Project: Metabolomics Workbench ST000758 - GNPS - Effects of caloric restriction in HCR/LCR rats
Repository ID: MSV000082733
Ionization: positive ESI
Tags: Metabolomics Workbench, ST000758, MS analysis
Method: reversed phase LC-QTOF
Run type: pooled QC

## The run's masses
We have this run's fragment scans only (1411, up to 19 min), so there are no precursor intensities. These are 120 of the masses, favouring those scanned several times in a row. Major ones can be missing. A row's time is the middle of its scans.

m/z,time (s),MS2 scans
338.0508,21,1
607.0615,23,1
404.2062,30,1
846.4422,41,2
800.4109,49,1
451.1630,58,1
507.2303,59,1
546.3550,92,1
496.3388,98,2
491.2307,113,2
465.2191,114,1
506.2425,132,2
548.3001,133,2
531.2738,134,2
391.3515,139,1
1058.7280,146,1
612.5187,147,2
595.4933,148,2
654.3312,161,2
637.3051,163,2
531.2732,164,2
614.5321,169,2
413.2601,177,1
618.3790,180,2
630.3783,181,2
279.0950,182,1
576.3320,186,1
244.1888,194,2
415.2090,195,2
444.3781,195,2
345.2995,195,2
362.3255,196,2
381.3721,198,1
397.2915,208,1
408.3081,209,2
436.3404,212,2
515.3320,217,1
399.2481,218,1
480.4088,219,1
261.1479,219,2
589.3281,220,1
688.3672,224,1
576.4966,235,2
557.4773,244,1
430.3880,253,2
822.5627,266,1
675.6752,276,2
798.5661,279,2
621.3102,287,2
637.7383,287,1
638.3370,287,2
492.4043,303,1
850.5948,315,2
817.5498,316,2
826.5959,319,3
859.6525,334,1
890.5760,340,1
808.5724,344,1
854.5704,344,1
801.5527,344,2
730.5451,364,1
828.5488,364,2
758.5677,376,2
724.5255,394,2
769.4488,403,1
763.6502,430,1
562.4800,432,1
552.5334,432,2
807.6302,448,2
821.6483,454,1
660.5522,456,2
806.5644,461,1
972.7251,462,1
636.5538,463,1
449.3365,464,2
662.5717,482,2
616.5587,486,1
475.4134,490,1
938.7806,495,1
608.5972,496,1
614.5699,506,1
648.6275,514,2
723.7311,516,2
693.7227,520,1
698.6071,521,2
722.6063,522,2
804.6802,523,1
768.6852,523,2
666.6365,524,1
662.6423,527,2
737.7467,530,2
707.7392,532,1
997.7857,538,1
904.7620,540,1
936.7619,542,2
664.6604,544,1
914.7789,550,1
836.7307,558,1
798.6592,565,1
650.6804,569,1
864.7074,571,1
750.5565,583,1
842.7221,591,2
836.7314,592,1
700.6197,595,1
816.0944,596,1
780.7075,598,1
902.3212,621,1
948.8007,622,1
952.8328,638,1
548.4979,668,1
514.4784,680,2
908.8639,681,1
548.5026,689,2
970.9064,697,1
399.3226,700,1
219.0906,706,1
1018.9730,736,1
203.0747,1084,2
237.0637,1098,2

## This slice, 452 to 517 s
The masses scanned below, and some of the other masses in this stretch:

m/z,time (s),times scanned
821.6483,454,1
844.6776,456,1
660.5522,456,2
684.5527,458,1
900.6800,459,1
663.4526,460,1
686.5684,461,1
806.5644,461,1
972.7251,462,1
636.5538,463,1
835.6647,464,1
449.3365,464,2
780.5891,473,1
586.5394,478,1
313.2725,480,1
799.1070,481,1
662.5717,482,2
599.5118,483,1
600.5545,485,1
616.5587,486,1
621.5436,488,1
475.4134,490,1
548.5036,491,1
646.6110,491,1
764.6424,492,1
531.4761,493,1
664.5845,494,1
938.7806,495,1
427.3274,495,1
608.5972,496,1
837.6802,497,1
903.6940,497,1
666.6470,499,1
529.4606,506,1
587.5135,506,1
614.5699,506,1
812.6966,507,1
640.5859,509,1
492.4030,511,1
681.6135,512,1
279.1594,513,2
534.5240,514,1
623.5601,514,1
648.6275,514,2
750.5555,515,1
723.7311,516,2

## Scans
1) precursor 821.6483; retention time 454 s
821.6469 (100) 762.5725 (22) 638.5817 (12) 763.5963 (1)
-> Likely formula C46H91N2O6P ([M+Na]+, ion C46H91N2NaO6P+). Class: Sphingolipids.
Fragment ions: 762.5725 C43H82NNaO6P+ (C3H9N lost) | 763.5963 C44H85NaO6P+ (C2H6N2 lost) | 821.6469 C46H91N2NaO6P+ (precursor)

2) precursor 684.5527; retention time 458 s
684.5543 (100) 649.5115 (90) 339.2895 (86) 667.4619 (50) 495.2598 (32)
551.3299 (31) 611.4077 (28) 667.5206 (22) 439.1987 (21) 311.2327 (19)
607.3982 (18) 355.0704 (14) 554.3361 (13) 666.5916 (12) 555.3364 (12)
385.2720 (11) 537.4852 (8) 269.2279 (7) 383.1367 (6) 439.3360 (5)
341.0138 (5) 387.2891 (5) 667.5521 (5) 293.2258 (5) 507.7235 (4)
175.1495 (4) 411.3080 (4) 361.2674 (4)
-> Ion formula probably C43H74NO5+. A better scan would help confirm this.

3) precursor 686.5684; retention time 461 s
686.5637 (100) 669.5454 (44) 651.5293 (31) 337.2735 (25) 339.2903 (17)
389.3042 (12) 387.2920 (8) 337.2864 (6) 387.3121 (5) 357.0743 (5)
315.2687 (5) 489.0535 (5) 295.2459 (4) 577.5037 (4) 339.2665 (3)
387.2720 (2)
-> Fragments are those of a diacylglycerol. Mass fits DG 40:6, C43H72O5, as [M+NH4]+.
Fragment ions: 315.2687 C22H35O+ | 337.2735 C21H37O3+ | 339.2665 C24H35O+ | 339.2903 C21H39O3+ | 387.2920 C25H39O3+ | 387.3121 C22H43O5+ | 389.3042 C25H41O3+ | 669.5454 C43H73O5+ (NH3 lost)

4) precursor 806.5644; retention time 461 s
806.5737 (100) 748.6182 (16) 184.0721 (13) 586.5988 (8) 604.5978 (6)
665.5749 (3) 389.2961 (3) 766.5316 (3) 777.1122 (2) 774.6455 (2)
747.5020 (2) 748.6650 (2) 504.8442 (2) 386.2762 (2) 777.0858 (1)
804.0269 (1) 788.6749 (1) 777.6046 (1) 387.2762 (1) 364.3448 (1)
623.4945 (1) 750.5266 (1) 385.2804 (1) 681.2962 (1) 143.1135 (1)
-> Ion formula probably C46H81NO8P+. A better scan would help confirm this.

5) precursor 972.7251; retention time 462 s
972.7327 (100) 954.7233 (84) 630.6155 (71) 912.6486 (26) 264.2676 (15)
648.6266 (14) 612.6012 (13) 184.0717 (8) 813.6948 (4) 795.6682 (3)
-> Tentatively the lipid Hex2Cer 42:2;O2 (C54H101NO13, [M+H]+).
Fragment ions: 264.2676 C18H34N+ | 630.6155 C42H80NO2+ | 648.6266 C42H82NO3+ | 795.6682 C48H91O8+ | 813.6948 C52H93O6+ | 912.6486 C51H92O13+• | 954.7233 C54H100NO12+ (H2O lost) | 972.7327 C54H102NO13+ (precursor)

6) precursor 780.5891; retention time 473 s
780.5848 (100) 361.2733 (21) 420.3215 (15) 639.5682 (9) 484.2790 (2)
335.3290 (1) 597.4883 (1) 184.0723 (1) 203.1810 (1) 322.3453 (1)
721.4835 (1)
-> The ion is C45H83NO7P+. Class: Glycerophospholipids.
Fragment ions: 184.0723 C5H15NO4P+ | 322.3453 C22H44N+ | 335.3290 C23H43O+ | 361.2733 C23H37O3+ | 420.3215 C22H47NO4P+ | 639.5682 C43H75O3+ | 780.5848 C45H83NO7P+ (precursor)

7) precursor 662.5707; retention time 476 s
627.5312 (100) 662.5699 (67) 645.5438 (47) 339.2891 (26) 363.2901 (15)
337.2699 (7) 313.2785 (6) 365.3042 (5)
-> Lipid: DG 18:1_20:3 (C41H72O5, [M+NH4]+).
Fragment ions: 339.2891 C21H39O3+ | 363.2901 C23H39O3+ | 365.3042 C23H41O3+ | 627.5312 C41H71O4+ (H2O + NH3 lost) | 645.5438 C41H73O5+ (NH3 lost) | 662.5699 C41H76NO5+ (precursor)

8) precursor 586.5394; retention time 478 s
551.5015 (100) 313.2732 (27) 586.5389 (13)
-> Likely formula C35H68O5 ([M+NH4]+, ion C35H72NO5+). Class: Glycerolipids.
Fragment ions: 313.2732 C19H37O3+ | 551.5015 C35H67O4+ (H2O + NH3 lost) | 586.5389 C35H72NO5+ (precursor)

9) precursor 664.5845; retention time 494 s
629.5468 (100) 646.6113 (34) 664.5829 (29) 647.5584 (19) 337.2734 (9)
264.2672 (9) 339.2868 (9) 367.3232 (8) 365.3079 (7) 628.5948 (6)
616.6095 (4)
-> Ion formula probably C41H78NO5+.
Fragment ions: 264.2672 C18H34N+ | 337.2734 C21H37O3+ | 367.3232 C23H43O3+ | 629.5468 C41H73O4+ (H2O + NH3 lost) | 647.5584 C41H75O5+ (NH3 lost) | 664.5829 C41H78NO5+ (precursor)

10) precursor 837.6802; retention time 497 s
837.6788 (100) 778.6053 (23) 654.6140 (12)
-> Likely the lipid SM 42:1;O2 (C47H95N2O6P, [M+Na]+).
Fragment ions: 778.6053 C44H86NNaO6P+ (C3H9N lost) | 837.6788 C47H95N2NaO6P+ (precursor)

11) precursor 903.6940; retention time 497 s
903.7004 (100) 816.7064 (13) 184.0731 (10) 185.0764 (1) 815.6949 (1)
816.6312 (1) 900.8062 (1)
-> Ion formula probably C53H96N2O7P+.

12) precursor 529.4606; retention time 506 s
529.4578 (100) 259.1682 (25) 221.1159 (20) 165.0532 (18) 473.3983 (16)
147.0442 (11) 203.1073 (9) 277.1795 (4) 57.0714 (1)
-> Tentatively CCCCCCCCCCCCCCCCCCOC(=O)C=Cc1cc(C(C)(C)C)c(O)c(C(C)(C)C)c1 or a related isomer (C35H60O3, [M+H]+).
Fragment ions: 147.0442 C9H7O2+ | 203.1073 C13H15O2+ | 221.1159 C13H17O3+ | 259.1682 C17H23O2+ | 277.1795 C17H25O3+ | 473.3983 C31H53O3+ (C4H8 lost) | 529.4578 C35H61O3+ (precursor)

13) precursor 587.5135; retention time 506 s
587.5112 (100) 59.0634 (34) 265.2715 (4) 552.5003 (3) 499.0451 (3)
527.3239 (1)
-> The ion is C37H67N2O3+. Another ion of the same compound would help confirm this.

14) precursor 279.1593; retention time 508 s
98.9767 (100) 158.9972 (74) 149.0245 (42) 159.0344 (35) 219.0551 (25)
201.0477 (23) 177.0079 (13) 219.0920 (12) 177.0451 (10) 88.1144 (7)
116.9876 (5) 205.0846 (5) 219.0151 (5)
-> Probably not a sample metabolite as such: calcium adduct ion, CaC10H27N2O4+.

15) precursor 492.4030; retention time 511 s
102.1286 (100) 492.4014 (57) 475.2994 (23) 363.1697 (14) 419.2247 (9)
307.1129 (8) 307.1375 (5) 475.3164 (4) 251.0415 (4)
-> Ion formula probably C30H54NO4+. A better scan would help confirm this.

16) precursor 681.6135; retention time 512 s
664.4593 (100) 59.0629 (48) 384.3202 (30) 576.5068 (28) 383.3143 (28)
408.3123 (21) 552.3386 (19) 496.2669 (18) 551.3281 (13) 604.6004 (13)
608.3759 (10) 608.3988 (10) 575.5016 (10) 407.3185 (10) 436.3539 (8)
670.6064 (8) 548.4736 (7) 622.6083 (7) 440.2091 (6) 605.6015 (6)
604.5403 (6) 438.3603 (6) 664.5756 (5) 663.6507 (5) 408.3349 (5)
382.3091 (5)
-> Ion formula probably C41H81N2O5+. Another ion of the same compound would help confirm this.

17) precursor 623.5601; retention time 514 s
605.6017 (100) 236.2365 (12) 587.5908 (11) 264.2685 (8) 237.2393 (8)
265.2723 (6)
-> The ion is C39H75O5+. Some main peaks are unassigned, so the spectrum may be mixed.

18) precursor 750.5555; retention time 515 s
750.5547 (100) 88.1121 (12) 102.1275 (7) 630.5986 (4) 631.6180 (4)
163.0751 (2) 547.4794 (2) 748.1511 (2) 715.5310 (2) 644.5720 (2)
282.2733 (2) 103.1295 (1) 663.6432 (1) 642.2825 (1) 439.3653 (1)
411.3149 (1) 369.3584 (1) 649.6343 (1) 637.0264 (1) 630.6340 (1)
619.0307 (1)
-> Neutral losses: C8H13NO5 to 547.4794. By mass alone: 102.1275 C6H16N+, 88.1121 C5H14N+. No confident formula. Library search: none.

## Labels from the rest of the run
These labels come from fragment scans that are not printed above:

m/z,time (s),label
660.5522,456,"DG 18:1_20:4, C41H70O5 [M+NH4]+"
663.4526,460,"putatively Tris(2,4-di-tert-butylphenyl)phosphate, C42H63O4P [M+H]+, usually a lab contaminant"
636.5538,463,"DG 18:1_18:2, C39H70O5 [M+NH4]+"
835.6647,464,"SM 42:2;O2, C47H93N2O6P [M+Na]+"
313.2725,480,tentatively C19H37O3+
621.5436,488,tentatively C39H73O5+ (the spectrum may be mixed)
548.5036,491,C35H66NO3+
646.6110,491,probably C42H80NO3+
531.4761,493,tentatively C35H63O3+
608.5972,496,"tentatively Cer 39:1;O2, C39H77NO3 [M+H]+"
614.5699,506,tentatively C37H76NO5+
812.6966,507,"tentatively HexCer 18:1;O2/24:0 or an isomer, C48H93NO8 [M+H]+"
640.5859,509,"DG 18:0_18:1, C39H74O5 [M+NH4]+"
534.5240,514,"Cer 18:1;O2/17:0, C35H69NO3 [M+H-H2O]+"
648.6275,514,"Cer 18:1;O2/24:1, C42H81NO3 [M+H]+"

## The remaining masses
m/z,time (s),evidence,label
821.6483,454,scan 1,probably C46H91N2O6P [M+Na]+
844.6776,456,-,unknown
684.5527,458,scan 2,tentatively C43H74NO5+
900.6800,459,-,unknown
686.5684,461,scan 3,"DG 40:6, C43H72O5 [M+NH4]+"
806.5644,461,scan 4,tentatively C46H81NO8P+
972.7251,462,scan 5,"tentatively Hex2Cer 42:2;O2, C54H101NO13 [M+H]+"
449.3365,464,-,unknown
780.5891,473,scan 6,C45H83NO7P+
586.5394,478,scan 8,probably C35H68O5 [M+NH4]+
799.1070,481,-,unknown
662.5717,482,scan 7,"DG 18:1_20:3, C41H72O5 [M+NH4]+"
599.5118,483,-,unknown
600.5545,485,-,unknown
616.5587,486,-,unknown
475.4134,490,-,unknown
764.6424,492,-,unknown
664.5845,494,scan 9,tentatively C41H78NO5+
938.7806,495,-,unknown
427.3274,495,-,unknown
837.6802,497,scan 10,"likely SM 42:1;O2, C47H95N2O6P [M+Na]+"
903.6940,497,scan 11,tentatively C53H96N2O7P+
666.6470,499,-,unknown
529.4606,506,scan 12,"tentatively CCCCCCCCCCCCCCCCCCOC(=O)C=Cc1cc(C(C)(C)C)c(O)c(C(C)(C)C)c1 or an isomer, C35H60O3 [M+H]+, usually a lab contaminant"
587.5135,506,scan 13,probably C37H67N2O3+
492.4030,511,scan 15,tentatively C30H54NO4+
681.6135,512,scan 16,tentatively C41H81N2O5+
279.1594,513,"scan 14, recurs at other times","probably a calcium adduct ion (perhaps background, or a peak's tail)"
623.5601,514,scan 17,probably C39H75O5+ (the spectrum may be mixed)
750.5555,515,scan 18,unknown
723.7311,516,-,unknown